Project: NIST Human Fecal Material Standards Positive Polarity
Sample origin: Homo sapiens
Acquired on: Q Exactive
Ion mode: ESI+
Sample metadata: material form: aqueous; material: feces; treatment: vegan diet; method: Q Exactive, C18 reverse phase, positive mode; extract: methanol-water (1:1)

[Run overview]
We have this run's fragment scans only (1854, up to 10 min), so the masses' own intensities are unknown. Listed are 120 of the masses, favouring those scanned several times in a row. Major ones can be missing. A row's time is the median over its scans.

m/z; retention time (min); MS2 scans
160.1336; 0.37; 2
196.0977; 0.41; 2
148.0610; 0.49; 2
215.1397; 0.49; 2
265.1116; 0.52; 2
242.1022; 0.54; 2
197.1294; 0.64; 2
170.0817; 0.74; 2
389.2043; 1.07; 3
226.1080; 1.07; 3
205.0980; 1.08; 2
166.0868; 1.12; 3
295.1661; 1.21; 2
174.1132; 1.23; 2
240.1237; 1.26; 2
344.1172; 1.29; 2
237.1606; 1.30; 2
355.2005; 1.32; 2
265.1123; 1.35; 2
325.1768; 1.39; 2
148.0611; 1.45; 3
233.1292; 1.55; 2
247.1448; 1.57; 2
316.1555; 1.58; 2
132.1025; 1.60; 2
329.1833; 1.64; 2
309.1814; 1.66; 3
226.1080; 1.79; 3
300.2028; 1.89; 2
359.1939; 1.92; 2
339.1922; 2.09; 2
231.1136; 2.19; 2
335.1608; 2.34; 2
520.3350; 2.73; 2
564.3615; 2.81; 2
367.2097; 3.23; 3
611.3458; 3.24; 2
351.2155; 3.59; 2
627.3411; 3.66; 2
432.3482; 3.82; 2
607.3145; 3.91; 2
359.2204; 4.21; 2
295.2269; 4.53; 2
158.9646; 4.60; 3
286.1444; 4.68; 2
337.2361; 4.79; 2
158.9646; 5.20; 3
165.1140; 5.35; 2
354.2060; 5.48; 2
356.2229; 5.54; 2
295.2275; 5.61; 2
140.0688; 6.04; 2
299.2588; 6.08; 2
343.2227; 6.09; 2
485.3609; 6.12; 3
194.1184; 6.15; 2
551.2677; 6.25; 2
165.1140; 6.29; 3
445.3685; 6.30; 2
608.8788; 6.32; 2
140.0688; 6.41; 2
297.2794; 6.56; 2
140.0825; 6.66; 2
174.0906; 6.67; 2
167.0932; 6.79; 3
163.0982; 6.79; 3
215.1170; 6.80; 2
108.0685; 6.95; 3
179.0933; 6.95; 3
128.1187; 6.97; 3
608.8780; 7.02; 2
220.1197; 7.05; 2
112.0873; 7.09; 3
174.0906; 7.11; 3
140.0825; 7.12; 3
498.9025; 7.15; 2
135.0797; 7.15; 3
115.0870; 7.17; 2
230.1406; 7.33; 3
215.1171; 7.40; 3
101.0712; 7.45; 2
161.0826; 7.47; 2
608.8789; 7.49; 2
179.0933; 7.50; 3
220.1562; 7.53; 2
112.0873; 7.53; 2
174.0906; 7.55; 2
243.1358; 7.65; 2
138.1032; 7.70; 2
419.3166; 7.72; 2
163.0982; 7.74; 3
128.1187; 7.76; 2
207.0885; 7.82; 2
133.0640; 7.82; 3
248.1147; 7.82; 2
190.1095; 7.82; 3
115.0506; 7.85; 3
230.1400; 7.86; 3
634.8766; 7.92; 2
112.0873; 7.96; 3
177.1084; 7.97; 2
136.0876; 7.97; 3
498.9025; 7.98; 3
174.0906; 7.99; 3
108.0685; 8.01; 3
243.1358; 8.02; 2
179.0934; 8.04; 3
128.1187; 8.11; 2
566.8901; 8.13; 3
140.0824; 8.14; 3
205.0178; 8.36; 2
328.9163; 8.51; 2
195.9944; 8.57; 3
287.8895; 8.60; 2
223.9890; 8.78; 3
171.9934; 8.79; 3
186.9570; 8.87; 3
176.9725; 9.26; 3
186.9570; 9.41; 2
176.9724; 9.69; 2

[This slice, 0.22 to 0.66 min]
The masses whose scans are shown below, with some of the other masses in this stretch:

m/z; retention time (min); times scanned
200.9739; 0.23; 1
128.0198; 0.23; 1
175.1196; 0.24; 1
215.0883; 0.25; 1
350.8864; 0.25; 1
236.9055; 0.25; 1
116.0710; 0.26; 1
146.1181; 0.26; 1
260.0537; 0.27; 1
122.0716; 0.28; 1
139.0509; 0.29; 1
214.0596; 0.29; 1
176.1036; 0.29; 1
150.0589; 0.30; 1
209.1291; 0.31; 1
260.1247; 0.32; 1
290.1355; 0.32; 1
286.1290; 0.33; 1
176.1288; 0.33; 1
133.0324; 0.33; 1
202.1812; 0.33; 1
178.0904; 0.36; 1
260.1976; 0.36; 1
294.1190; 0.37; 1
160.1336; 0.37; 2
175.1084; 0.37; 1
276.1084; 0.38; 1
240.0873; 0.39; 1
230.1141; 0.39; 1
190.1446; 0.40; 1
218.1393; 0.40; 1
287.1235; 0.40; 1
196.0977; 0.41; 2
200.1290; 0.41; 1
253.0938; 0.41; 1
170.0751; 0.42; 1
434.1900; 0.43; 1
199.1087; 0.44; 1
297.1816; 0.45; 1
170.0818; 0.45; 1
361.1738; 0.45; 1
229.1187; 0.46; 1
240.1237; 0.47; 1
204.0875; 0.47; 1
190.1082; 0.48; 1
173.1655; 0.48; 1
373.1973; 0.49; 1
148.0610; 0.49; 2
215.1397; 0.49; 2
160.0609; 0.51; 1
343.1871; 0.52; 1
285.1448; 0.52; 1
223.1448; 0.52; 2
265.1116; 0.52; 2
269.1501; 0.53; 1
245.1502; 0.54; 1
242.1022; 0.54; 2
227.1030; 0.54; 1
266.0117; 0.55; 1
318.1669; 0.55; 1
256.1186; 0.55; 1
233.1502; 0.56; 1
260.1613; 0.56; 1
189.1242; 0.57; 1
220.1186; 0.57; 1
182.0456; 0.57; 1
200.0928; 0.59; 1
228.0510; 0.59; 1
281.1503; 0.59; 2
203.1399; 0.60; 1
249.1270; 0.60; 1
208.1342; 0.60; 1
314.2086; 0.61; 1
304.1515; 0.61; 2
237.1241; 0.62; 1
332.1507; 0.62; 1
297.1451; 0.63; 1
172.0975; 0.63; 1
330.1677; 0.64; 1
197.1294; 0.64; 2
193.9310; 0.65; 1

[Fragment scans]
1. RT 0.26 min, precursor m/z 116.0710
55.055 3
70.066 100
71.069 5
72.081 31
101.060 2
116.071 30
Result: Ion formula C5H10NO2+; adduct and structure open. (p = 1.00). Likely class: Carboxylic acids and derivatives. May be an in-source fragment.
Assigned peaks: 70.066 C4H8N+ (loss of CH2O2) | 72.081 C4H10N+ (loss of CO2) | 116.071 precursor

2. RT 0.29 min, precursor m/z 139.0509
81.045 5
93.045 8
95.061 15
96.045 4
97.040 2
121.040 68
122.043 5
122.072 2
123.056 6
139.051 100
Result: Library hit: Urocanic acid; C6H6N2O2; [M+H]+; O=C(O)C=Cc1c[nH]cn1. Isomers are not excluded. Compound class: Azoles.
Assigned peaks: 93.045 C5H5N2+ (loss of CH2O2) | 95.061 C5H7N2+ (loss of CO2) | 97.040 C4H5N2O+ (loss of C2H2O) | 121.040 C6H5N2O+ (loss of H2O) | 139.051 precursor

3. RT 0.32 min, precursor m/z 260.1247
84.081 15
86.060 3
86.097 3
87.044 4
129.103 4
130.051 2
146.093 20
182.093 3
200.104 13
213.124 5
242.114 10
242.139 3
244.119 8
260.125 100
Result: Ion formula C10H18N3O5+; adduct and structure open. (p = 0.98).
Assigned peaks: 84.081 C5H10N+ | 86.060 C4H8NO+ | 86.097 C5H12N+ | 87.044 C4H7O2+ | 129.103 C6H13N2O+ | 130.051 C5H8NO3+ | 146.093 C5H12N3O2+ | 182.093 C8H12N3O2+ (loss of C2H6O3) | 200.104 C8H14N3O3+ (loss of C2H4O2) | 242.114 C10H16N3O4+ (loss of H2O) | 260.125 precursor

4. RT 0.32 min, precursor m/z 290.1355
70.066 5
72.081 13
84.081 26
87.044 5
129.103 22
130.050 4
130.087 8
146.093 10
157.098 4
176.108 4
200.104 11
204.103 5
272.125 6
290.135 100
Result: Ion formula probably C11H20N3O6+. (p = 0.63).
Assigned peaks: 70.066 C4H8N+ | 72.081 C4H10N+ | 84.081 C5H10N+ | 87.044 C4H7O2+ | 129.103 C6H13N2O+ | 130.050 C5H8NO3+ | 130.087 C6H12NO2+ | 146.093 C5H12N3O2+ | 157.098 C7H13N2O2+ | 200.104 C8H14N3O3+ (loss of C3H6O3) | 272.125 C11H18N3O5+ (loss of H2O) | 290.135 precursor

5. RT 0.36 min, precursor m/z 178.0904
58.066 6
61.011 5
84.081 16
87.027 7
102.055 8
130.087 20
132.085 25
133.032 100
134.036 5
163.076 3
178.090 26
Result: Ion C7H16NO2S+, likely [M+H]+ of C7H15NO2S; structure open. (p = 1.00). Likely class: Carboxylic acids and derivatives.
Possible structures for C7H15NO2S [M+H]+ (probability): 2-(dimethylamino)-4-methylsulfanylbutanoic acid, CSCCC(C(=O)O)N(C)C, p=0.35 | 2-(ethylamino)-4-methylsulfanylbutanoic acid, CCNC(CCSC)C(=O)O, p=0.06 | not listed, p=0.59
Assigned peaks: 58.066 C3H8N+ | 61.011 C2H5S+ | 84.081 C5H10N+ (loss of C2H6O2S) | 87.027 C4H7S+ (loss of C3H9NO2) | 102.055 C4H8NO2+ (loss of C3H8S) | 130.087 C6H12NO2+ (loss of CH4S) | 132.085 C6H14NS+ (loss of CH2O2) | 133.032 C5H9O2S+ (loss of C2H7N) | 178.090 precursor

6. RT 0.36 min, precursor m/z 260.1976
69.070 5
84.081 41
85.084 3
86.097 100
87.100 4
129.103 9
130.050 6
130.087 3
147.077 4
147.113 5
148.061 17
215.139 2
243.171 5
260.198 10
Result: Ion C12H26N3O3+, likely [M+H]+ of C12H25N3O3; structure open. (p = 0.99). Likely class: Carboxylic acids and derivatives.
Possible structures for C12H25N3O3 [M+H]+ (probability): isoleucyl-lysine, CCC(C)C(N)C(=O)NC(CCCCN)C(=O)O, p=0.17 | leucyllysine, CC(C)CC(N)C(=O)NC(CCCCN)C(=O)O, p=0.10 | H-Lys-Leu-OH, CC(C)CC(NC(=O)C(N)CCCCN)C(=O)O, p=0.04 | Lysyl-Isoleucine, CCC(C)C(NC(=O)C(N)CCCCN)C(=O)O, p=0.04 | not listed, p=0.65
Assigned peaks: 69.070 C5H9+ | 84.081 C5H10N+ | 86.097 C5H12N+ | 129.103 C6H13N2O+ | 130.050 C5H8NO3+ | 147.077 C5H11N2O3+ | 147.113 C6H15N2O2+ | 243.171 C12H23N2O3+ (loss of NH3) | 260.198 precursor

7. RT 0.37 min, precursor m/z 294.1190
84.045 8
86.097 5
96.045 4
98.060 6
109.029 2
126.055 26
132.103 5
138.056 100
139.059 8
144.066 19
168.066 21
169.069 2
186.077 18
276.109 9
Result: [M+H]+, C11H19NO8, CC(=O)NC1C(O)OC(CO)C(O)C1OC(C)C(=O)O, N-Acetylmuramic Acid [level 2] No standard was run, so an isomer is possible. (Organic oxygen compounds / Organooxygen compounds).
Assigned peaks: 84.045 C4H6NO+ | 96.045 C5H6NO+ | 98.060 C5H8NO+ | 109.029 C6H5O2+ | 126.055 C6H8NO2+ | 138.056 C7H8NO2+ | 144.066 C6H10NO3+ | 168.066 C8H10NO3+ | 186.077 C8H12NO4+ | 276.109 C11H18NO7+ (loss of H2O)

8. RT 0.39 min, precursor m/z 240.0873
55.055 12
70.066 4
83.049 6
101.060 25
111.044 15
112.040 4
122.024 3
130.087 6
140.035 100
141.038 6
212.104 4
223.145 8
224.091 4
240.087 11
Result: Ion C11H14NO5+, likely [M+H]+ of C11H13NO5; structure open. (p = 0.95). Likely class: Pyridines and derivatives.
Assigned peaks: 55.055 C4H7+ | 83.049 C5H7O+ | 101.060 C5H9O2+ | 111.044 C6H7O2+ | 112.040 C5H6NO2+ | 140.035 C6H6NO3+ | 240.087 precursor

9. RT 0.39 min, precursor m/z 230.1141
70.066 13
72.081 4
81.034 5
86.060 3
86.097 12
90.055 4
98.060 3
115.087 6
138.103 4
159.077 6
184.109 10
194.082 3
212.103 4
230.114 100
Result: Ion C9H16N3O4+, likely [M+H]+ of C9H15N3O4; structure open. (p = 0.86).
Assigned peaks: 70.066 C4H8N+ | 72.081 C4H10N+ | 81.034 C5H5O+ | 86.060 C4H8NO+ | 86.097 C5H12N+ | 90.055 C3H8NO2+ | 98.060 C5H8NO+ | 115.087 C5H11N2O+ | 138.103 C7H12N3+ (loss of C2H4O4) | 159.077 C6H11N2O3+ (loss of C3H5NO) | 184.109 C8H14N3O2+ (loss of CH2O2) | 212.103 C9H14N3O3+ (loss of H2O) | 230.114 precursor

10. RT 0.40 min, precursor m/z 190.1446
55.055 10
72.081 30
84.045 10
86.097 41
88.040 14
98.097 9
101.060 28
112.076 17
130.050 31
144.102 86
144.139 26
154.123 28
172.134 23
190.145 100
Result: Ion C9H20NO3+, likely [M+H]+ of C9H19NO3; structure open. (p = 0.92).
Assigned peaks: 55.055 C4H7+ | 72.081 C4H10N+ | 84.045 C4H6NO+ | 86.097 C5H12N+ | 88.040 C3H6NO2+ | 98.097 C6H12N+ (loss of C3H8O3) | 101.060 C5H9O2+ (loss of C4H11NO) | 112.076 C6H10NO+ | 144.102 C7H14NO2+ (loss of C2H6O) | 144.139 C8H18NO+ (loss of CH2O2) | 154.123 C9H16NO+ (loss of 2 H2O) | 172.134 C9H18NO2+ (loss of H2O) | 190.145 precursor

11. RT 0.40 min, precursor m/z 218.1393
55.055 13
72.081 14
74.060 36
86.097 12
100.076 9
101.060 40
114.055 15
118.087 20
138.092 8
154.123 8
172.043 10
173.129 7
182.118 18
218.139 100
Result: Ion formula C10H20NO4+; adduct and structure open. (p = 1.00).
Assigned peaks: 55.055 C4H7+ | 72.081 C4H10N+ | 74.060 C3H8NO+ | 86.097 C5H12N+ | 100.076 C5H10NO+ | 101.060 C5H9O2+ | 114.055 C5H8NO2+ | 118.087 C5H12NO2+ | 138.092 C8H12NO+ | 154.123 C9H16NO+ (loss of CH2O2 + H2O) | 182.118 C10H16NO2+ (loss of 2 H2O) | 218.139 precursor

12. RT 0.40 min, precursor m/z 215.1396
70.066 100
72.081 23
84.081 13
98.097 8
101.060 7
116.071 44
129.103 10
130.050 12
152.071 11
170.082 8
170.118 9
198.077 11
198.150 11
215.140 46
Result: Ion C10H19N2O3+, likely [M+H]+ of C10H18N2O3; structure open. (p = 0.95). Likely class: Carboxylic acids and derivatives.
Possible structures for C10H18N2O3 [M+H]+ (probability): H-Pro-Val-OH, CC(C)C(NC(=O)C1CCCN1)C(=O)O, p=0.15 | not listed, p=0.85
Assigned peaks: 70.066 C4H8N+ | 72.081 C4H10N+ | 84.081 C5H10N+ | 98.097 C6H12N+ | 101.060 C5H9O2+ | 116.071 C5H10NO2+ (loss of C5H9NO) | 129.103 C6H13N2O+ (loss of C4H6O2) | 130.050 C5H8NO3+ (loss of C5H11N) | 152.071 C8H10NO2+ | 170.082 C8H12NO3+ (loss of C2H7N) | 170.118 C9H16NO2+ (loss of CH3NO) | 215.140 precursor

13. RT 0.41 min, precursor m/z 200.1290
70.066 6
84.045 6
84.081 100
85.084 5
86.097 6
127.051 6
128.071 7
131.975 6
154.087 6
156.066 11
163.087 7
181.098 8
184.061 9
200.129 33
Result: Ion formula C10H18NO3+; adduct and structure open. (p = 0.98).
Possible structures for C10H17NO3 [M+H]+ (probability): 1-(butanoylamino)cyclopentane-1-carboxylic acid, CCCC(=O)NC1(C(=O)O)CCCC1, p=0.23 | not listed, p=0.77
Assigned peaks: 70.066 C4H8N+ | 84.045 C4H6NO+ | 84.081 C5H10N+ | 86.097 C5H12N+ | 128.071 C6H10NO2+ (loss of C4H8O) | 154.087 C8H12NO2+ (loss of C2H6O) | 156.066 C7H10NO3+ (loss of C3H8) | 200.129 precursor

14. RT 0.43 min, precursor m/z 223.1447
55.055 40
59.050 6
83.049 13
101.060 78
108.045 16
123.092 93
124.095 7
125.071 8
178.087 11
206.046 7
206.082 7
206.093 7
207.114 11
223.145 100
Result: Ion formula C12H19N2O2+; adduct and structure open. (p = 0.96).
Assigned peaks: 55.055 C4H7+ | 59.050 C3H7O+ | 83.049 C5H7O+ | 101.060 C5H9O2+ | 108.045 C6H6NO+ | 123.092 C7H11N2+ | 125.071 C6H9N2O+ (loss of C6H10O) | 178.087 C10H12NO2+ (loss of C2H7N) | 207.114 C11H15N2O2+ (loss of CH4) | 223.145 precursor

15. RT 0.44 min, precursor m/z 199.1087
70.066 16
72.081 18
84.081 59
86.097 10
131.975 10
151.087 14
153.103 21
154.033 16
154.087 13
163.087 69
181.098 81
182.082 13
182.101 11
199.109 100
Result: Ion C9H15N2O3+, likely [M+H]+ of C9H14N2O3; structure open. (p = 0.88).
Possible structures for C9H14N2O3 [M+H]+ (probability): 2-Methyl-3-(2',3',4'-trihydroxybutyl)pyrazine, Cc1nccnc1CC(O)C(O)CO, p=0.08 | 4-(6-methylpyrazin-2-yl)butane-1,2,3-triol, Cc1cncc(CC(O)C(O)CO)n1, p=0.04 | not listed, p=0.88
Assigned peaks: 70.066 C4H8N+ | 72.081 C4H10N+ | 84.081 C5H10N+ | 86.097 C5H12N+ | 151.087 C8H11N2O+ (loss of CH4O2) | 153.103 C8H13N2O+ (loss of CH2O2) | 154.087 C8H12NO2+ (loss of CH3NO) | 163.087 C9H11N2O+ (loss of 2 H2O) | 181.098 C9H13N2O2+ (loss of H2O) | 182.082 C9H12NO3+ (loss of NH3) | 199.109 precursor

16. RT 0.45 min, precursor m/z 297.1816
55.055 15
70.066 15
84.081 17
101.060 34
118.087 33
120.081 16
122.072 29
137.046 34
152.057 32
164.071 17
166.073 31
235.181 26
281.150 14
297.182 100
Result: Ion formula probably C15H25N2O4+. This spectrum alone may not be enough to confirm it. (p = 0.62).
Assigned peaks: 55.055 C4H7+ | 70.066 C4H8N+ | 84.081 C5H10N+ | 101.060 C5H9O2+ | 118.087 C5H12NO2+ | 120.081 C8H10N+ | 164.071 C9H10NO2+ | 235.181 C14H23N2O+ (loss of CH2O3) | 281.150 C14H21N2O4+ (loss of CH4) | 297.182 precursor

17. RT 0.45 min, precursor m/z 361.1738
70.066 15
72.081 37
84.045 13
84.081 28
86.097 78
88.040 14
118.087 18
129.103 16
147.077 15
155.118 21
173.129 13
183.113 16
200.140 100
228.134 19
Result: Ion C14H25N4O7+, likely [M+H]+ of C14H24N4O7; structure open. (p = 0.91).
Assigned peaks: 70.066 C4H8N+ | 72.081 C4H10N+ | 84.045 C4H6NO+ | 84.081 C5H10N+ | 86.097 C5H12N+ | 88.040 C3H6NO2+ | 118.087 C5H12NO2+ | 129.103 C6H13N2O+ | 147.077 C5H11N2O3+ | 155.118 C8H15N2O+ | 173.129 C8H17N2O2+ | 183.113 C9H15N2O2+ | 200.140 C9H18N3O2+ | 228.134 C10H18N3O3+

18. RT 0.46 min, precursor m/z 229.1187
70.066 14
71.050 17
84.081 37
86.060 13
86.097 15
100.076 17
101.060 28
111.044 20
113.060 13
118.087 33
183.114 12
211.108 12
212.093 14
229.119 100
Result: Ion C10H17N2O4+, likely [M+H]+ of C10H16N2O4; structure open. (p = 0.78). Likely class: Carboxylic acids and derivatives.
Assigned peaks: 70.066 C4H8N+ | 71.050 C4H7O+ | 84.081 C5H10N+ | 86.060 C4H8NO+ | 86.097 C5H12N+ | 100.076 C5H10NO+ | 101.060 C5H9O2+ | 111.044 C6H7O2+ | 113.060 C6H9O2+ | 118.087 C5H12NO2+ | 183.114 C9H15N2O2+ (loss of CH2O2) | 211.108 C10H15N2O3+ (loss of H2O) | 212.093 C10H14NO4+ (loss of NH3) | 229.119 precursor

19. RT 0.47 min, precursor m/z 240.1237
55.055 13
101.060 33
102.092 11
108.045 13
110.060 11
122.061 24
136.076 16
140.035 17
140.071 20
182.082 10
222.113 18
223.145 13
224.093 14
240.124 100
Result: Ion formula C12H18NO4+; adduct and structure open. (p = 0.99).
Assigned peaks: 55.055 C4H7+ | 101.060 C5H9O2+ | 102.092 C5H12NO+ | 108.045 C6H6NO+ | 110.060 C6H8NO+ | 122.061 C7H8NO+ | 136.076 C8H10NO+ | 140.035 C6H6NO3+ | 140.071 C7H10NO2+ | 182.082 C9H12NO3+ (loss of C3H6O) | 222.113 C12H16NO3+ (loss of H2O) | 224.093 C11H14NO4+ (loss of CH4) | 240.124 precursor

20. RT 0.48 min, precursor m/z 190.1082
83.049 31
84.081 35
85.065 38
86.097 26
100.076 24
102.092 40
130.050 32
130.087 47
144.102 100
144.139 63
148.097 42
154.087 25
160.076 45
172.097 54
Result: Ion formula C8H16NO4+; adduct and structure open. (p = 1.00).
Assigned peaks: 83.049 C5H7O+ | 84.081 C5H10N+ | 85.065 C5H9O+ | 86.097 C5H12N+ | 100.076 C5H10NO+ (loss of C3H6O3) | 102.092 C5H12NO+ (loss of C3H4O3) | 130.050 C5H8NO3+ (loss of C3H8O) | 130.087 C6H12NO2+ (loss of C2H4O2) | 144.102 C7H14NO2+ (loss of CH2O2) | 148.097 C6H14NO3+ (loss of C2H2O) | 154.087 C8H12NO2+ (loss of 2 H2O) | 172.097 C8H14NO3+ (loss of H2O)

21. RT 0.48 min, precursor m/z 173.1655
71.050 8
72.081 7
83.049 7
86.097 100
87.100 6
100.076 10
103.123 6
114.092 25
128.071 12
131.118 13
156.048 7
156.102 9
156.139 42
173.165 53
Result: Ion C9H21N2O+, likely [M+H]+ of C9H20N2O; structure open. (p = 0.98). Likely class: Carboximidic acids and derivatives.
Assigned peaks: 71.050 C4H7O+ | 72.081 C4H10N+ | 83.049 C5H7O+ | 86.097 C5H12N+ (loss of C4H9NO) | 100.076 C5H10NO+ (loss of C4H11N) | 103.123 C5H15N2+ (loss of C4H6O) | 114.092 C6H12NO+ (loss of C3H9N) | 131.118 C6H15N2O+ (loss of C3H6) | 156.139 C9H18NO+ (loss of NH3) | 173.165 precursor

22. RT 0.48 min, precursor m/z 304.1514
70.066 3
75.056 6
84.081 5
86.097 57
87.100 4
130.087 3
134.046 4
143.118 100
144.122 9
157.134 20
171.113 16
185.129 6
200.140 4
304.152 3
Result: Ion C12H22N3O6+, likely [M+H]+ of C12H21N3O6; structure open. (p = 0.99).
Possible structures for C12H21N3O6 [M+H]+ (probability): Gly-Ile-Asp, CCC(C)C(NC(=O)CN)C(=O)NC(CC(=O)O)C(=O)O, p=0.10 | Gly-Leu-Asp, CC(C)CC(NC(=O)CN)C(=O)NC(CC(=O)O)C(=O)O, p=0.06 | not listed, p=0.84
Assigned peaks: 75.056 C2H7N2O+ | 84.081 C5H10N+ | 86.097 C5H12N+ | 143.118 C7H15N2O+ | 157.134 C8H17N2O+ | 171.113 C8H15N2O2+ | 185.129 C9H17N2O2+ | 200.140 C9H18N3O2+ | 304.152 precursor

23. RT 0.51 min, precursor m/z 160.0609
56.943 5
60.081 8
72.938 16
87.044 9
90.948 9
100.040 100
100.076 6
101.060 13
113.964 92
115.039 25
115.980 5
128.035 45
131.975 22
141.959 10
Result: Ion C6H10NO4+, likely [M+H]+ of C6H9NO4; structure open. (p = 0.93).
Possible structures for C6H9NO4 [M+H]+ (probability): COC(=O)CCC(=O)C(N)=O (in silico), p=0.17 | not listed, p=0.83
Assigned peaks: 60.081 C3H10N+ (loss of C3O4) | 87.044 C4H7O2+ (loss of C2H3NO2) | 100.040 C4H6NO2+ (loss of C2H4O2) | 101.060 C5H9O2+ (loss of CHNO2) | 115.039 C5H7O3+ (loss of CH3NO) | 128.035 C5H6NO3+ (loss of CH4O)

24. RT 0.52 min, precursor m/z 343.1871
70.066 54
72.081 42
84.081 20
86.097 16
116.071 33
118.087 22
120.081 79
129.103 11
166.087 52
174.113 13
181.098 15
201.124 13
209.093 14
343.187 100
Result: Ion formula probably C16H27N2O6+. This ion alone may not settle the call. (p = 0.54).
Assigned peaks: 70.066 C4H8N+ | 72.081 C4H10N+ | 84.081 C5H10N+ | 86.097 C5H12N+ | 116.071 C5H10NO2+ | 118.087 C5H12NO2+ | 120.081 C8H10N+ | 129.103 C6H13N2O+ | 166.087 C9H12NO2+ | 174.113 C8H16NO3+ | 181.098 C9H13N2O2+ | 201.124 C9H17N2O3+ | 209.093 C10H13N2O3+ | 343.187 precursor

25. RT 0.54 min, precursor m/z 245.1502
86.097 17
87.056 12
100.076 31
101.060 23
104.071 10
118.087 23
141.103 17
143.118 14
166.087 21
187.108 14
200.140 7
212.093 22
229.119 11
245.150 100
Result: Ion formula C11H21N2O4+; adduct and structure open. (p = 0.99). Likely class: Carboxylic acids and derivatives.
Assigned peaks: 86.097 C5H12N+ | 87.056 C3H7N2O+ | 100.076 C5H10NO+ | 101.060 C5H9O2+ | 104.071 C4H10NO2+ | 118.087 C5H12NO2+ | 141.103 C7H13N2O+ | 143.118 C7H15N2O+ | 166.087 C9H12NO2+ | 187.108 C8H15N2O3+ (loss of C3H6O) | 229.119 C10H17N2O4+ (loss of CH4) | 245.150 precursor

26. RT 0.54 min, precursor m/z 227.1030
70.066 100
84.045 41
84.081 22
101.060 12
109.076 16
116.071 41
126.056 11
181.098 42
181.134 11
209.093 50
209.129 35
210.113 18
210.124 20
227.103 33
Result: Ion formula C10H15N2O4+; adduct and structure open. (p = 1.00). Likely class: Carboxylic acids and derivatives.
Assigned peaks: 70.066 C4H8N+ | 84.045 C4H6NO+ | 84.081 C5H10N+ | 101.060 C5H9O2+ | 109.076 C6H9N2+ | 116.071 C5H10NO2+ | 126.056 C6H8NO2+ | 181.098 C9H13N2O2+ (loss of CH2O2) | 209.093 C10H13N2O3+ (loss of H2O) | 227.103 precursor

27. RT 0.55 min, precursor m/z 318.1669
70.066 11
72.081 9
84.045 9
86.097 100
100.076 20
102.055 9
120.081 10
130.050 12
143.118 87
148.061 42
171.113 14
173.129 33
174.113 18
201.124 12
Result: Ion C13H24N3O6+, likely [M+H]+ of C13H23N3O6; structure open. (p = 0.97). Likely class: Polypeptides.
Assigned peaks: 70.066 C4H8N+ | 72.081 C4H10N+ | 84.045 C4H6NO+ | 86.097 C5H12N+ | 100.076 C5H10NO+ | 102.055 C4H8NO2+ | 120.081 C8H10N+ | 130.050 C5H8NO3+ | 143.118 C7H15N2O+ | 148.061 C5H10NO4+ | 171.113 C8H15N2O2+ | 173.129 C8H17N2O2+ | 174.113 C8H16NO3+ | 201.124 C9H17N2O3+

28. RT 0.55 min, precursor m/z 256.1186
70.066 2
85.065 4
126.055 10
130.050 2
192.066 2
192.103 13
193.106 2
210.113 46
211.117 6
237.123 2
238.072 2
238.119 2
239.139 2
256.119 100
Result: Ion C12H18NO5+, likely [M+H]+ of C12H17NO5; structure open. (p = 0.91). Likely class: Carboxylic acids and derivatives.
Assigned peaks: 85.065 C5H9O+ | 126.055 C6H8NO2+ | 192.103 C11H14NO2+ (loss of CH2O2 + H2O) | 210.113 C11H16NO3+ (loss of CH2O2) | 256.119 precursor

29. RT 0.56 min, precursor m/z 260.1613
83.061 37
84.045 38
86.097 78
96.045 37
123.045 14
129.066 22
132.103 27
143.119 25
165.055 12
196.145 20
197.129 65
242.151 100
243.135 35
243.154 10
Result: Ion C11H22N3O4+, likely [M+H]+ of C11H21N3O4; structure open. (p = 0.97). Likely class: Carboxylic acids and derivatives.
Possible structures for C11H21N3O4 [M+H]+ (probability): Gln-Ile, CCC(C)C(NC(=O)C(N)CCC(N)=O)C(=O)O, p=0.10 | Gln-Leu, CC(C)CC(NC(=O)C(N)CCC(N)=O)C(=O)O, p=0.06 | not listed, p=0.84
Assigned peaks: 83.061 C4H7N2+ | 84.045 C4H6NO+ | 86.097 C5H12N+ | 96.045 C5H6NO+ | 123.045 C7H7O2+ | 129.066 C5H9N2O2+ | 132.103 C6H14NO2+ | 143.119 C7H15N2O+ | 196.145 C10H18N3O+ (loss of CH2O2 + H2O) | 197.129 C10H17N2O2+ (loss of CH5NO2) | 242.151 C11H20N3O3+ (loss of H2O) | 243.135 C11H19N2O4+ (loss of NH3)

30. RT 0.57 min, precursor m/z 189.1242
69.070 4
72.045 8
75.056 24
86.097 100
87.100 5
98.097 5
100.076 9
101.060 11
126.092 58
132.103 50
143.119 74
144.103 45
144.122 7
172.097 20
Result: Ion C8H17N2O3+, likely [M+H]+ of C8H16N2O3; structure open. (p = 0.97). Likely class: Carboxylic acids and derivatives.
Possible structures for C8H16N2O3 [M+H]+ (probability): Gly-Ile, CCC(C)C(NC(=O)CN)C(=O)O, p=0.21 | Gly-Leu, CC(C)CC(NC(=O)CN)C(=O)O, p=0.04 | not listed, p=0.75
Assigned peaks: 69.070 C5H9+ | 72.045 C3H6NO+ | 75.056 C2H7N2O+ | 86.097 C5H12N+ | 98.097 C6H12N+ (loss of C2H5NO3) | 100.076 C5H10NO+ (loss of C3H7NO2) | 101.060 C5H9O2+ (loss of C3H8N2O) | 126.092 C7H12NO+ (loss of CH5NO2) | 132.103 C6H14NO2+ (loss of C2H3NO) | 143.119 C7H15N2O+ (loss of CH2O2) | 144.103 C7H14NO2+ (loss of CH3NO) | 172.097 C8H14NO3+ (loss of NH3)

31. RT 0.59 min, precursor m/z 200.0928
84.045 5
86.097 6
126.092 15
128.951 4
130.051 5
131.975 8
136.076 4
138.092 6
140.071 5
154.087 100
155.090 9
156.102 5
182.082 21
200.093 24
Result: Ion formula probably C9H14NO4+. (p = 0.89).
Assigned peaks: 84.045 C4H6NO+ | 86.097 C5H12N+ | 126.092 C7H12NO+ (loss of C2H2O3) | 130.051 C5H8NO3+ (loss of C4H6O) | 136.076 C8H10NO+ (loss of CH2O2 + H2O) | 138.092 C8H12NO+ (loss of CH2O3) | 140.071 C7H10NO2+ (loss of C2H4O2) | 154.087 C8H12NO2+ (loss of CH2O2) | 156.102 C8H14NO2+ (loss of CO2) | 182.082 C9H12NO3+ (loss of H2O) | 200.093 precursor

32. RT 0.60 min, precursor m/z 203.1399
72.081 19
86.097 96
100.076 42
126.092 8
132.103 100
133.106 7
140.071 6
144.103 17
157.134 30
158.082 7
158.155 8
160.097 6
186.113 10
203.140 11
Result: Ion C9H19N2O3+, likely [M+H]+ of C9H18N2O3; structure open. (p = 0.95). Likely class: Carboxylic acids and derivatives.
Possible structures for C9H18N2O3 [M+H]+ (probability): Ala-Leu, CC(C)CC(NC(=O)C(C)N)C(=O)O, p=0.11 | Ala-Ile, CCC(C)C(NC(=O)C(C)N)C(=O)O, p=0.08 | not listed, p=0.81
Assigned peaks: 72.081 C4H10N+ | 86.097 C5H12N+ | 100.076 C5H10NO+ | 126.092 C7H12NO+ (loss of C2H7NO2) | 132.103 C6H14NO2+ (loss of C3H5NO) | 140.071 C7H10NO2+ | 144.103 C7H14NO2+ (loss of C2H5NO) | 157.134 C8H17N2O+ (loss of CH2O2) | 158.082 C7H12NO3+ (loss of C2H7N) | 160.097 C7H14NO3+ (loss of C2H5N) | 186.113 C9H16NO3+ (loss of NH3) | 203.140 precursor

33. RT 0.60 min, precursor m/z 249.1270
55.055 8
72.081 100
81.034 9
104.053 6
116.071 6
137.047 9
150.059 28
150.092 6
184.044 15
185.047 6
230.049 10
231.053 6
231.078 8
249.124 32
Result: C10H20N2O3S, [M+H]+: CSCCC(NC(=O)C(N)C(C)C)C(=O)O or an isomer (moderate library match). Class: Organic acids and derivatives / Carboxylic acids and derivatives.
Assigned peaks: 55.055 C4H7+ | 72.081 C4H10N+ | 104.053 C4H10NS+ | 150.059 C5H12NO2S+ (loss of C5H9NO)

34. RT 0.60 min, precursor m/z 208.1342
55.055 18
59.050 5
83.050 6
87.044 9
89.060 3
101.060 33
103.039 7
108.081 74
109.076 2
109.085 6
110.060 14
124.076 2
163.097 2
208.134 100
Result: Ion formula C12H18NO2+; adduct and structure open. (p = 1.00).
Assigned peaks: 55.055 C4H7+ | 59.050 C3H7O+ | 83.050 C5H7O+ | 87.044 C4H7O2+ | 101.060 C5H9O2+ | 108.081 C7H10N+ | 110.060 C6H8NO+ (loss of C6H10O) | 208.134 precursor

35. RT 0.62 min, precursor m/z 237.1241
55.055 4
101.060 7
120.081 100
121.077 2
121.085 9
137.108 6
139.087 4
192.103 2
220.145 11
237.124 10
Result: Ion C12H17N2O3+, likely [M+H]+ of C12H16N2O3; structure open. (p = 0.98).
Assigned peaks: 101.060 C5H9O2+ | 120.081 C8H10N+ | 137.108 C8H13N2+ | 139.087 C7H11N2O+ (loss of C5H6O2) | 237.124 precursor

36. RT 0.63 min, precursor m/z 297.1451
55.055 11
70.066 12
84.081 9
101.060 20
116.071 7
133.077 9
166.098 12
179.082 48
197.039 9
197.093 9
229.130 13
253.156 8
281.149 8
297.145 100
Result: Ion formula C14H21N2O5+; adduct and structure open. This ion alone may not settle the call. (p = 0.92).
Assigned peaks: 55.055 C4H7+ | 70.066 C4H8N+ | 84.081 C5H10N+ | 101.060 C5H9O2+ | 116.071 C5H10NO2+ | 133.077 C8H9N2+ | 179.082 C9H11N2O2+ | 197.093 C9H13N2O3+ | 253.156 C13H21N2O3+ (loss of CO2) | 297.145 precursor

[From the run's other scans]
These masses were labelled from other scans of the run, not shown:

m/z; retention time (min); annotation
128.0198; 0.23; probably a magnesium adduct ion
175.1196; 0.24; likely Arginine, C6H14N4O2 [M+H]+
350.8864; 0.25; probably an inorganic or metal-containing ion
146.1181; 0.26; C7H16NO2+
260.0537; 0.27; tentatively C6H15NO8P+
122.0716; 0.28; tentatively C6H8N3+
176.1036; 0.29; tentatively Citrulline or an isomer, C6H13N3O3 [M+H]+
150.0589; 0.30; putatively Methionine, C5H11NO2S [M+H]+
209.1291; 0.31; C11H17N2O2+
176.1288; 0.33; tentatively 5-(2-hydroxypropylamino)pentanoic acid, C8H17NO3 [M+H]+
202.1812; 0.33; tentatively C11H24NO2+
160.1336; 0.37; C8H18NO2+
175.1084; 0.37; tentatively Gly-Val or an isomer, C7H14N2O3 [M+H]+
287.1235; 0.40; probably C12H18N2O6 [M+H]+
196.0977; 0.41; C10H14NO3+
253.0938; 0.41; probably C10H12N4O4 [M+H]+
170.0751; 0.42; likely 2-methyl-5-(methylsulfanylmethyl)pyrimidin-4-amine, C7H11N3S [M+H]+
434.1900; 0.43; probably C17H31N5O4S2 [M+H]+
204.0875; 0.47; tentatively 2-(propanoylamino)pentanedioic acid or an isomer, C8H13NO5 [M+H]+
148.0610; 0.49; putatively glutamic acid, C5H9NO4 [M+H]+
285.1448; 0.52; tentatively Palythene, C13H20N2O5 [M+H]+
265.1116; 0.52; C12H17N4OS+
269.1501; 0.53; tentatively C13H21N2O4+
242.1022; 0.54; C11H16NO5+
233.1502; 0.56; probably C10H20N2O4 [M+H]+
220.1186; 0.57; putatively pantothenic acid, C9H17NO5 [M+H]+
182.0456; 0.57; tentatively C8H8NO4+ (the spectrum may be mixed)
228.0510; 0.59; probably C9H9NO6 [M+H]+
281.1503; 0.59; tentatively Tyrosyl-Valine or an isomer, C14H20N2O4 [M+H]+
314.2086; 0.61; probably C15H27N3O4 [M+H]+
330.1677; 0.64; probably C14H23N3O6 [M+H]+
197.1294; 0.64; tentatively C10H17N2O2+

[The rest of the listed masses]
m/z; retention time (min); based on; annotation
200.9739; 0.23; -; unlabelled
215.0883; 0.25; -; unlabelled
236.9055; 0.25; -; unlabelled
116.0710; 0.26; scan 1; C5H10NO2+
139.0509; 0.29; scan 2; putatively Urocanic acid, C6H6N2O2 [M+H]+
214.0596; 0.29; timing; probably [M+K]+ of the molecule that gives 176.1036 (tentatively Citrulline or an isomer)
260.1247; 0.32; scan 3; C10H18N3O5+
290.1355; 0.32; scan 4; tentatively C11H20N3O6+
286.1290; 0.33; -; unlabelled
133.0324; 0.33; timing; probably [M+H-NH3]+ of the molecule that gives 150.0589 (putatively Methionine)
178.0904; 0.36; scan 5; probably C7H15NO2S [M+H]+
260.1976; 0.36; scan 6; probably C12H25N3O3 [M+H]+
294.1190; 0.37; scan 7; putatively N-Acetylmuramic Acid, C11H19NO8 [M+H]+
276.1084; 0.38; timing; probably [M+H-H2O]+ of the molecule that gives 294.1190 (putatively N-Acetylmuramic Acid)
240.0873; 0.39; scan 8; probably C11H13NO5 [M+H]+
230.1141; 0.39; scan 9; probably C9H15N3O4 [M+H]+
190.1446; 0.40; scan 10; probably C9H19NO3 [M+H]+
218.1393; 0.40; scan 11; C10H20NO4+
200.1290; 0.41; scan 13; C10H18NO3+
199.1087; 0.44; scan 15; probably C9H14N2O3 [M+H]+
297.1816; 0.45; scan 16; tentatively C15H25N2O4+
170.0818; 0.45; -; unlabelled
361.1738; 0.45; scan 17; probably C14H24N4O7 [M+H]+
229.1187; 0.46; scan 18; probably C10H16N2O4 [M+H]+
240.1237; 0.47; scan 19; C12H18NO4+
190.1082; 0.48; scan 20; C8H16NO4+
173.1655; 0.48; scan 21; probably C9H20N2O [M+H]+
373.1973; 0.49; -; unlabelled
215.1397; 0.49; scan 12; probably C10H18N2O3 [M+H]+
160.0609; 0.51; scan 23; probably C6H9NO4 [M+H]+
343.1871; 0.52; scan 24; tentatively C16H27N2O6+
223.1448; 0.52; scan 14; C12H19N2O2+
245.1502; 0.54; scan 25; C11H21N2O4+
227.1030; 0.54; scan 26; C10H15N2O4+
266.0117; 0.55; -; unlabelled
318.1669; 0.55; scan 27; probably C13H23N3O6 [M+H]+
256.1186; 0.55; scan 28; probably C12H17NO5 [M+H]+
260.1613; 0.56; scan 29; probably C11H21N3O4 [M+H]+
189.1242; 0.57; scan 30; probably C8H16N2O3 [M+H]+
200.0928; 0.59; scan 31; tentatively C9H14NO4+
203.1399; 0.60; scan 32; probably C9H18N2O3 [M+H]+
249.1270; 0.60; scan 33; tentatively CSCCC(NC(=O)C(N)C(C)C)C(=O)O or an isomer, C10H20N2O3S [M+H]+
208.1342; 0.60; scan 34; C12H18NO2+
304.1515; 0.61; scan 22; probably C12H21N3O6 [M+H]+
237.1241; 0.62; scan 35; probably C12H16N2O3 [M+H]+
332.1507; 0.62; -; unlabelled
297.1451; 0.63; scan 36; probably C14H21N2O5+
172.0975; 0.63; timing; probably [M+H-NH3]+ of the molecule that gives 189.1242 (C8H16N2O3)
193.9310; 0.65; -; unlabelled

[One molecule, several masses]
- At 0.29 min, 2 masses probably come from one molecule, tentatively Citrulline or an isomer (C6H13N3O3): 176.1036 [M+H]+ and 214.0596 [M+K]+.
- At 0.30 min, 2 masses probably come from one molecule, putatively Methionine (C5H11NO2S): 150.0589 [M+H]+ and 133.0324 [M+H-NH3]+.
- At 0.37 min, 2 masses probably come from one molecule, putatively N-Acetylmuramic Acid (C11H19NO8): 294.1190 [M+H]+ and 276.1084 [M+H-H2O]+.
- At 0.57 min, 2 masses probably come from one molecule, C8H16N2O3: 189.1242 [M+H]+ and 172.0975 [M+H-NH3]+.